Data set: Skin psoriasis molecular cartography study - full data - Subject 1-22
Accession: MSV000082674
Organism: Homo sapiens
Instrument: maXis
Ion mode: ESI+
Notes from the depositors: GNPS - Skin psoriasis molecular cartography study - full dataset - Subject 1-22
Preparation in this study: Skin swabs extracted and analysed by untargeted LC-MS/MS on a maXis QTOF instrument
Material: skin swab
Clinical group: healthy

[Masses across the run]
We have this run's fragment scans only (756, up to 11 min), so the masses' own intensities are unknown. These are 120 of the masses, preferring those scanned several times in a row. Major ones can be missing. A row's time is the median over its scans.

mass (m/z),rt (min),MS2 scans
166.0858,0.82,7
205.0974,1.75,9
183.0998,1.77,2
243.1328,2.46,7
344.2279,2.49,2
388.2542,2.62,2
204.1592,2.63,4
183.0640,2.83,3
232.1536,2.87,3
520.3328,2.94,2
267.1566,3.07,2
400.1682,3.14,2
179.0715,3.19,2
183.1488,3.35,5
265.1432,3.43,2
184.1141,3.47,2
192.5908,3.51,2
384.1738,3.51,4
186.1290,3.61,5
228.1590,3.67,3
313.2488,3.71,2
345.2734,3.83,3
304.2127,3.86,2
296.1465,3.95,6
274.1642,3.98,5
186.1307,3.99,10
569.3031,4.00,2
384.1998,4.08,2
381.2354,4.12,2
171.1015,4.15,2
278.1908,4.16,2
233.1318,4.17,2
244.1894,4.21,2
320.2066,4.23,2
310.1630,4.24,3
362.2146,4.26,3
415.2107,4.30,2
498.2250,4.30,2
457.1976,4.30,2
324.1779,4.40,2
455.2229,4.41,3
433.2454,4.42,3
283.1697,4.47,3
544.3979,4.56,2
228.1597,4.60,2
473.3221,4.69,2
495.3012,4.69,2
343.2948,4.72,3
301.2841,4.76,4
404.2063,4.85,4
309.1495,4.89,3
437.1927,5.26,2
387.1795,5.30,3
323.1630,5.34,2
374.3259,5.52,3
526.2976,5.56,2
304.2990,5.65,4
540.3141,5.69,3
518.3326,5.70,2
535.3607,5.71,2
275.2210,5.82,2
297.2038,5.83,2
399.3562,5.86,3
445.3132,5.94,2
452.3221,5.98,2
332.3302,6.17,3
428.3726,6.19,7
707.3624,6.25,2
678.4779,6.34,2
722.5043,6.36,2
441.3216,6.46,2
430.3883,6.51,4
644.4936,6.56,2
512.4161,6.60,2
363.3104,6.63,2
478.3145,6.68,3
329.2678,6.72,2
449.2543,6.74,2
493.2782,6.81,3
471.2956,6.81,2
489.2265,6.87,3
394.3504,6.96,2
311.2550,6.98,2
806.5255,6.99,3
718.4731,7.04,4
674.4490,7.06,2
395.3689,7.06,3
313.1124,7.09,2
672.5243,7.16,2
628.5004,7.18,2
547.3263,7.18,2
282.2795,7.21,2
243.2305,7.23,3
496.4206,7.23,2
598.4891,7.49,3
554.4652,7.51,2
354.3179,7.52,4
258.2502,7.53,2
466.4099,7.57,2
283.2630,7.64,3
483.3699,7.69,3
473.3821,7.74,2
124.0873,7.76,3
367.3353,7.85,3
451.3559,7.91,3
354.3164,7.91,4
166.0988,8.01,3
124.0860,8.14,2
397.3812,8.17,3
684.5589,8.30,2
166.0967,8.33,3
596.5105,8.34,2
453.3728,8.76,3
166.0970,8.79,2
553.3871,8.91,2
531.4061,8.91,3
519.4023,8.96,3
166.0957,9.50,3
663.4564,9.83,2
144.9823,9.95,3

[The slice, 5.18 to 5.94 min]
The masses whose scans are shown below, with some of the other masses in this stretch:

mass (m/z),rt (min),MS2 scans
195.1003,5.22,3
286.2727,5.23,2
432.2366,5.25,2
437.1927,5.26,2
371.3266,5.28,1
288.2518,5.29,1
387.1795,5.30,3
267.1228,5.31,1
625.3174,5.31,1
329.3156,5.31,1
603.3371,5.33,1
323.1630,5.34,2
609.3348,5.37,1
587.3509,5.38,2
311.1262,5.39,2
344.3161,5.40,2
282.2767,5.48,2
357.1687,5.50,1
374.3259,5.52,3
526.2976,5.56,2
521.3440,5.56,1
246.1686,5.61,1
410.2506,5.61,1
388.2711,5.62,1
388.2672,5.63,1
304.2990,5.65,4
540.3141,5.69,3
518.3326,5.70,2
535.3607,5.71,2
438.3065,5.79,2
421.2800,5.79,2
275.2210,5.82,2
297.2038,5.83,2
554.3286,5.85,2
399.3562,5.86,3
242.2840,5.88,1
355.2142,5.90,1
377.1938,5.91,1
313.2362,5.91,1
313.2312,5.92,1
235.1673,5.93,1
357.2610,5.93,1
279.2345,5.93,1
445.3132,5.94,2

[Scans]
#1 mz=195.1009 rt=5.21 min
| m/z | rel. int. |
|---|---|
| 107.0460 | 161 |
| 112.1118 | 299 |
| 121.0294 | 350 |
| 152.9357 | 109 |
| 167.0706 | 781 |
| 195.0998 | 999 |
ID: Ion C11H15O3+, likely [M+H]+ of C11H14O3; structure open.
Assigned peaks: 121.0294 = C7H5O2+ (C4H10O lost); 167.0706 = C9H11O3+ (C2H4 lost); 195.0998 = precursor
Candidates for C11H14O3 [M+H]+, with the chance of each: 3-ethylperoxy-2-prop-2-enylphenol, C=CCc1c(O)cccc1OOCC (28%); ethyl 3-hydroxybicyclo[2.2.2]octa-2,5-diene-2-carboxylate, CCOC(=O)C1=C(O)C2C=CC1CC2 (4%); CCOc1cc2c(OC)cc1CCO2 (3%); something else (65%)

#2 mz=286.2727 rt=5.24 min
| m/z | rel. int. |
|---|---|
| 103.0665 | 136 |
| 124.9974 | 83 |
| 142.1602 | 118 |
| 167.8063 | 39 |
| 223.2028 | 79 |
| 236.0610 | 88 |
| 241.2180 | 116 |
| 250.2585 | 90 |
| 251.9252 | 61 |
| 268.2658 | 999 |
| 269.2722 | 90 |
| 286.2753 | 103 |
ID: The ion is C17H36NO2+. A better scan would help confirm this.

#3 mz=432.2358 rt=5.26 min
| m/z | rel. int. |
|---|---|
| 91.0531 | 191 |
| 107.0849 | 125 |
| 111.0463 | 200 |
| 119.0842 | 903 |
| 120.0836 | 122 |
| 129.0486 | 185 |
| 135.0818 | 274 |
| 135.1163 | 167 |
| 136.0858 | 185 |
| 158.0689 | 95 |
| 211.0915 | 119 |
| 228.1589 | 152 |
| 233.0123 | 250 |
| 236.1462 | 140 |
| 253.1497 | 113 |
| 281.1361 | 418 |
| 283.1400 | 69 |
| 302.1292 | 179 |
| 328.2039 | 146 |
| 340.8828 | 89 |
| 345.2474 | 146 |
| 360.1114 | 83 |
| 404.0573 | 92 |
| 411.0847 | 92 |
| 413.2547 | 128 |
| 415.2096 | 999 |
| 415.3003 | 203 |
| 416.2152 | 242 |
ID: Tentative composition C24H34NO6+.
Assigned peaks: 91.0531 = C7H7+; 107.0849 = C8H11+; 119.0842 = C9H11+; 135.1163 = C10H15+; 228.1589 = C12H22NO3+; 281.1361 = C15H21O5+ (C9H13NO lost); 302.1292 = C21H18O2+•; 328.2039 = C21H28O3+•; 415.2096 = C24H31O6+ (NH3 lost)

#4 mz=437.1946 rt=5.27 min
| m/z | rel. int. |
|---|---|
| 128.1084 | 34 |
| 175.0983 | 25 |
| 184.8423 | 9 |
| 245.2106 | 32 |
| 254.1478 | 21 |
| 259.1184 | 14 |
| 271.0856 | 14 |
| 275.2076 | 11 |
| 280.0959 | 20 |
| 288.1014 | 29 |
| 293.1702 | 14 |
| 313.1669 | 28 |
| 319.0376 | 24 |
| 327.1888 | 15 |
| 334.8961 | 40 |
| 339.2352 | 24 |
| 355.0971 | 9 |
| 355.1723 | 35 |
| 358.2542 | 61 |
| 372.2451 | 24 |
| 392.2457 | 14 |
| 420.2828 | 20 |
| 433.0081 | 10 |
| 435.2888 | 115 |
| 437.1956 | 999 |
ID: Tentative composition C24H30NaO6+. Another ion of the same compound would help confirm this.

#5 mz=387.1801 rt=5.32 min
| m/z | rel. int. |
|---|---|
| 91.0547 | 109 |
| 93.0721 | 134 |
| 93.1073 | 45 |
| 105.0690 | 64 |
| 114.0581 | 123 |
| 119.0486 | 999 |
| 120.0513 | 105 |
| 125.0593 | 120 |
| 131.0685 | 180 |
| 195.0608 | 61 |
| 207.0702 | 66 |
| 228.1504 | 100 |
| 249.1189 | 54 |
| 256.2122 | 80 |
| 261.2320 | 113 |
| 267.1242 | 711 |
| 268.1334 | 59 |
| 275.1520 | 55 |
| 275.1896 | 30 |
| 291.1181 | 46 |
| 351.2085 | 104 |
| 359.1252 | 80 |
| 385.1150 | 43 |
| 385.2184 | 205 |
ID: Tentative composition C22H27O6+.
Assigned peaks: 91.0547 = C7H7+; 105.0690 = C8H9+; 119.0486 = C8H7O+; 125.0593 = C7H9O2+; 228.1504 = C16H20O+•; 267.1242 = C14H19O5+ (C8H8O lost)
Candidates for C22H26O6 [M+H]+, with the chance of each: Cc1ccc(C2OCC(C(O)C(O)C3COC(c4ccc(C)cc4)O3)O2)cc1 (13%); something else (87%)

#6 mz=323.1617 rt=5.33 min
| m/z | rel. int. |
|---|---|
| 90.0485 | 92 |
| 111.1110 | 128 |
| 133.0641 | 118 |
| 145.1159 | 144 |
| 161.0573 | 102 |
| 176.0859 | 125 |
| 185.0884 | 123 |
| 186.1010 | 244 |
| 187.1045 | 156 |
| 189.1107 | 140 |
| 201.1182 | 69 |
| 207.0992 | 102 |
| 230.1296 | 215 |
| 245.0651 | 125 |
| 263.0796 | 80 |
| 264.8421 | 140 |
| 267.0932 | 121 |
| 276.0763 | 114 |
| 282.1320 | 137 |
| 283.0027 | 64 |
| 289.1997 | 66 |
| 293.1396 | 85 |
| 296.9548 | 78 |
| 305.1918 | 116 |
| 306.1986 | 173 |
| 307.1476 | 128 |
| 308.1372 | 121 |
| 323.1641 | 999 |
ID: Tentative composition C21H23O3+. A better scan would help confirm this. Some main peaks are unassigned, so the spectrum may be mixed.

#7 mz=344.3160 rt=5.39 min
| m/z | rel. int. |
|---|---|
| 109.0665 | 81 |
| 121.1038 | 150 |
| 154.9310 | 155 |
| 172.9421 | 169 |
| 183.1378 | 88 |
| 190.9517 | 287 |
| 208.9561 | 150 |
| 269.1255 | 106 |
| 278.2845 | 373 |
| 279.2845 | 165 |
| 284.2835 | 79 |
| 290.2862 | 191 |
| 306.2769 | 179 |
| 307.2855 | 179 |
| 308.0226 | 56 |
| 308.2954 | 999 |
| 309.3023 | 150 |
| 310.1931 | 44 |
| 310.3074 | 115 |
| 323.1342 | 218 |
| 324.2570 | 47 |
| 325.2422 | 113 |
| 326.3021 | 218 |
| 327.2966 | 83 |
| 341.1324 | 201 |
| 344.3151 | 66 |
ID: Ion C20H42NO3+, likely [M+H]+ of C20H41NO3; structure open.

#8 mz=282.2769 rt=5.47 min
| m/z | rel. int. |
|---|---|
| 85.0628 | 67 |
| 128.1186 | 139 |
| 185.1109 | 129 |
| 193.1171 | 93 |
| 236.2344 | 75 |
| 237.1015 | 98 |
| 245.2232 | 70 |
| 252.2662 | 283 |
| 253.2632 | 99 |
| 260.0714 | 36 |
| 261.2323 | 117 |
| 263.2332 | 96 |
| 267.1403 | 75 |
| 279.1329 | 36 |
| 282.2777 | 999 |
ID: The ion is C18H36NO+. A better scan would help confirm this.

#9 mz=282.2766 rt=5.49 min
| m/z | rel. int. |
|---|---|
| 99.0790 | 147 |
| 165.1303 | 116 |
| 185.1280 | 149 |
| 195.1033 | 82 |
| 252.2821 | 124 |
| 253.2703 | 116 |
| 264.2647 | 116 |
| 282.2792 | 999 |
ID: The ion is C18H36NO+. A better scan would help confirm this.

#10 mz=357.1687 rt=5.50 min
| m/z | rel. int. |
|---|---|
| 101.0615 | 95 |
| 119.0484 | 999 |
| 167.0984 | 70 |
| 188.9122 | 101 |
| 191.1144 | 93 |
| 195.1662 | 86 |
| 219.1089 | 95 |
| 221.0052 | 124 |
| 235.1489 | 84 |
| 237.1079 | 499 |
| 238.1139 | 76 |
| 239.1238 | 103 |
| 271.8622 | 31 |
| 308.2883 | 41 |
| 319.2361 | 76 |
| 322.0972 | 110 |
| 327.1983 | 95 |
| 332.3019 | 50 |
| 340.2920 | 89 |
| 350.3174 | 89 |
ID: Tentative composition C21H25O5+. A better scan would help confirm this.
Assigned peaks: 119.0484 = C8H7O+; 235.1489 = C18H19+ (C3H6O5 lost)

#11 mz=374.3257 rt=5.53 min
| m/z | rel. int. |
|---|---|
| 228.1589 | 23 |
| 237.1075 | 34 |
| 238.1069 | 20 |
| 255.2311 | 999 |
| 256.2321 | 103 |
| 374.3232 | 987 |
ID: Tentative composition C21H44NO4+. A better scan would help confirm this.
Assigned peaks: 255.2311 = C16H31O2+ (C5H13NO2 lost); 374.3232 = precursor

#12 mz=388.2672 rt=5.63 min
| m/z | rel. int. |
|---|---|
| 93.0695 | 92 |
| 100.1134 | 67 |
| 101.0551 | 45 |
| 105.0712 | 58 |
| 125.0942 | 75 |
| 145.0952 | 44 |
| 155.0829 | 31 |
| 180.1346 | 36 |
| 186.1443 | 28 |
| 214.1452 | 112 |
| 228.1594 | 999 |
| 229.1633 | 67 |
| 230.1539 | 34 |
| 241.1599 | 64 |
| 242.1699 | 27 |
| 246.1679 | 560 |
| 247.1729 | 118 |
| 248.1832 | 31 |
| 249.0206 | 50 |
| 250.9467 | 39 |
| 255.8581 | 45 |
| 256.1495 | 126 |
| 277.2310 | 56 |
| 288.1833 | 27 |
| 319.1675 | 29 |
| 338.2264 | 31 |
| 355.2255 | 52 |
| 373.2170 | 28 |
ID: Small ions: 93.0695 C7H9+. Tentative formulas, best first: C20H38NO6+ 0.17.

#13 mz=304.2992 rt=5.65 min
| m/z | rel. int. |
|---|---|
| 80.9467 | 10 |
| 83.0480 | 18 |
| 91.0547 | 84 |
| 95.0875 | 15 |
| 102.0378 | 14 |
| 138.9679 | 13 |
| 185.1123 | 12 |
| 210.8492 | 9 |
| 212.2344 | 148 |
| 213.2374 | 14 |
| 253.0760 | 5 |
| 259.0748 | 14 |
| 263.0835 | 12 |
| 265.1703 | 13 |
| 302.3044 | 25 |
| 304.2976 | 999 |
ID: The ion is C21H38N+. A better scan would help confirm this.

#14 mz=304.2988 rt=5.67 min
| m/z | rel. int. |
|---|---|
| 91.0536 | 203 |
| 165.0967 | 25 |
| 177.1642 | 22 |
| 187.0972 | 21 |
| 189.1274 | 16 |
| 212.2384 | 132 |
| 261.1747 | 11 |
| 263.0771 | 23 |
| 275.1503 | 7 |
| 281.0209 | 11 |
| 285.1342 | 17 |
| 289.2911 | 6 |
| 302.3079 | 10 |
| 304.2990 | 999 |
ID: The ion is C21H38N+.
Assigned peaks: 91.0536 = C7H7+; 177.1642 = C13H21+ (C8H17N lost); 212.2384 = C14H30N+ (C7H8 lost); 304.2990 = precursor

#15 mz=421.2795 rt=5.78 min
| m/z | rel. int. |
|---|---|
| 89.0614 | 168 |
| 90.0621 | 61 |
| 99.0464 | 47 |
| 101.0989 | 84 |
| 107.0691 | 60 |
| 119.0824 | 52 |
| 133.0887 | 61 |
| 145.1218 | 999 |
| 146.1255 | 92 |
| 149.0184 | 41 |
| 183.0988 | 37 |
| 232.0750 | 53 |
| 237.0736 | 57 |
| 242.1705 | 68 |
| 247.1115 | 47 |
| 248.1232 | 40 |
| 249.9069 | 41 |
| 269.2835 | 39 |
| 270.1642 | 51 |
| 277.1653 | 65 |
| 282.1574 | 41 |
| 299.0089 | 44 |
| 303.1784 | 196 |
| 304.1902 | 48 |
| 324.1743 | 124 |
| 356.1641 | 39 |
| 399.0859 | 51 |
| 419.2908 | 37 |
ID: Tentative composition C21H41O8+.
Assigned peaks: 107.0691 = C4H11O3+; 145.1218 = C8H17O2+; 277.1653 = C13H25O6+ (C8H16O2 lost); 303.1784 = C15H27O6+ (C6H14O2 lost)
Candidates for C21H40O8 [M+H]+, with the chance of each: bis[2-(2-butoxyethoxy)ethyl] pentanedioate, CCCCOCCOCCOC(=O)CCCC(=O)OCCOCCOCCCC (14%); bis[2-(2-butoxyethoxy)ethyl] 2,2-dimethylpropanedioate, CCCCOCCOCCOC(=O)C(C)(C)C(=O)OCCOCCOCCCC (9%); bis[2-(2-butoxyethoxy)ethyl] 2-methylbutanedioate, CCCCOCCOCCOC(=O)CC(C)C(=O)OCCOCCOCCCC (8%); bis[2-(2-butoxyethoxy)ethyl] 2-ethylpropanedioate, CCCCOCCOCCOC(=O)C(CC)C(=O)OCCOCCOCCCC (6%); C#CCOCCOCCOCCOCCOCCOCCOCCOCCCC (5%); something else (58%)

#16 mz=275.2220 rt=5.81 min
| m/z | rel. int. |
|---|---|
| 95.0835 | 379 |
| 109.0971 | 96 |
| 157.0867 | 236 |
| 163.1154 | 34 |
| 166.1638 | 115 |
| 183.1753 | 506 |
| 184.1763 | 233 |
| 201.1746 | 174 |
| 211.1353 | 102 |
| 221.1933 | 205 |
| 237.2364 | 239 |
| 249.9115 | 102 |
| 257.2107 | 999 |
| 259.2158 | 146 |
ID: Likely the lipid MG 12:0 (C15H30O4, [M+H]+).

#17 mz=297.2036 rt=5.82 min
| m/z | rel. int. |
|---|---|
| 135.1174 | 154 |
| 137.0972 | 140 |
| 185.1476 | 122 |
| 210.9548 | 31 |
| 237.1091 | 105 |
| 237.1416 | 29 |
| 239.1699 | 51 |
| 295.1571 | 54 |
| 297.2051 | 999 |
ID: Comes out with scan 16, and together they fit one molecule, C15H30O4, as [M+H]+ there and [M+Na]+ here. That would make the ion C15H30NaO4+.

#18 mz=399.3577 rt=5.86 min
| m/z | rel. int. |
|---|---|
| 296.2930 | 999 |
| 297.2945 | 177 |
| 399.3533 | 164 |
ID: Likely pendecamaine, CCCCCCCCCCCCCCCC(=O)NCCC[N+](C)(C)CC(=O)[O-] or a close isomer (C23H46N2O3, [M+H]+). A better scan would help confirm this.
Assigned peaks: 296.2930 = C19H38NO+ (C4H9NO2 lost); 399.3533 = precursor

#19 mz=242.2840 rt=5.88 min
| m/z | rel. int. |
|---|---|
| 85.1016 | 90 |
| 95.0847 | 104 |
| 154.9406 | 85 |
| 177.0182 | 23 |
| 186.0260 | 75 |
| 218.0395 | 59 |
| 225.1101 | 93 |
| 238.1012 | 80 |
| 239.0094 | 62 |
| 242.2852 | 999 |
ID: The ion is C16H36N+.

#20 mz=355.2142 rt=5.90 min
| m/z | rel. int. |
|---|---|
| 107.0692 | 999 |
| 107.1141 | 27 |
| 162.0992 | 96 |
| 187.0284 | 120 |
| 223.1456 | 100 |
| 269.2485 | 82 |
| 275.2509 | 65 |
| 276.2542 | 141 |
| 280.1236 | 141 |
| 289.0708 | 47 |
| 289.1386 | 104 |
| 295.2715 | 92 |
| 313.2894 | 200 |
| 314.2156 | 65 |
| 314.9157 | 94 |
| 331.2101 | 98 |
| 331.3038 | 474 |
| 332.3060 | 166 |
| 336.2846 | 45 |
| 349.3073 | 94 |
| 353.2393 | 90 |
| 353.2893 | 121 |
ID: Tentative composition C16H35O6S+. A better scan would help confirm this.

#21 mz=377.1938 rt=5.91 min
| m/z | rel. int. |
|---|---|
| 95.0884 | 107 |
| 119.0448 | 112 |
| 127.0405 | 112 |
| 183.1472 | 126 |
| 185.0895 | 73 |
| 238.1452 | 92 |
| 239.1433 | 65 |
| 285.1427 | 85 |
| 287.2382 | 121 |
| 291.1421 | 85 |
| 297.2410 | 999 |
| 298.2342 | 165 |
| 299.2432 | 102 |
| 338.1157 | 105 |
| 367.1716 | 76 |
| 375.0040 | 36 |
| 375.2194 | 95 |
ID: Ion C16H34NaO6S+, likely [M+Na]+ of C16H34O6S; structure open. A better scan would help confirm this.
Assigned peaks: 239.1433 = C12H24NaOS+ (C4H10O5 lost); 297.2410 = C16H34NaO3+ (SO3 lost)
Candidates for C16H34O6S [M+Na]+, with the chance of each: 2-(2-dodecoxyethoxy)ethyl hydrogen sulfate, CCCCCCCCCCCCOCCOCCOS(=O)(=O)O (38%); something else (62%)

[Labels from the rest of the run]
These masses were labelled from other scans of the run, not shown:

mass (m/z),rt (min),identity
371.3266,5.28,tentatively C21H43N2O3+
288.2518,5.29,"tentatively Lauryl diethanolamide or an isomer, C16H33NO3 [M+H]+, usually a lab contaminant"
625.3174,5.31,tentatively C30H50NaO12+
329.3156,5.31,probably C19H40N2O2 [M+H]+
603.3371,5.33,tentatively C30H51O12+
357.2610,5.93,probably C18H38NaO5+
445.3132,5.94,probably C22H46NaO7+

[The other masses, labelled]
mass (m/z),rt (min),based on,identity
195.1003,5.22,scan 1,probably C11H14O3 [M+H]+
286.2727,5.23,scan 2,probably C17H36NO2+
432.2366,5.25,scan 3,tentatively C24H34NO6+
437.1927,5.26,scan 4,tentatively C24H30NaO6+
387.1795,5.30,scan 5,tentatively C22H27O6+
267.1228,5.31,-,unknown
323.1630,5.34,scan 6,tentatively C21H23O3+ (the spectrum may be mixed)
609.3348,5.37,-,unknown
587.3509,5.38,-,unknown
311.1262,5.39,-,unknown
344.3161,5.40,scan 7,probably C20H41NO3 [M+H]+
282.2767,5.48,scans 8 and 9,probably C18H36NO+
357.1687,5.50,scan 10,tentatively C21H25O5+
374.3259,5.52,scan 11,tentatively C21H44NO4+
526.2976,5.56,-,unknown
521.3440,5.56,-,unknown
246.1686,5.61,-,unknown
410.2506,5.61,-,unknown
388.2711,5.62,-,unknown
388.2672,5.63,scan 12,unknown
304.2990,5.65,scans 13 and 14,probably C21H38N+
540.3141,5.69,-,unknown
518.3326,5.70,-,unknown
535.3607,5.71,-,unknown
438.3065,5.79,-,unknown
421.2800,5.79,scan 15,tentatively C21H41O8+
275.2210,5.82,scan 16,"likely MG 12:0, C15H30O4 [M+H]+"
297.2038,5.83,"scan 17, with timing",probably [M+Na]+ of the molecule that gives 275.2210 (likely MG 12:0)
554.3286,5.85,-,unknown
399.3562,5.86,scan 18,"likely pendecamaine or an isomer, C23H46N2O3 [M+H]+, usually a lab contaminant"
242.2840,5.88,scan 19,probably C16H36N+
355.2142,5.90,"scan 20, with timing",probably [M+H]+ of the molecule that gives 377.1938 (C16H34O6S)
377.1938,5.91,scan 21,probably C16H34O6S [M+Na]+
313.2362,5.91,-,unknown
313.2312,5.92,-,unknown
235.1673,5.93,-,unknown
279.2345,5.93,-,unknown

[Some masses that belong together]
- At 5.82 min, 2 masses probably come from one molecule, likely MG 12:0 (C15H30O4): 275.2210 [M+H]+ and 297.2038 [M+Na]+.
- At 5.91 min, 2 masses probably come from one molecule, C16H34O6S: 377.1938 [M+Na]+ and 355.2142 [M+H]+.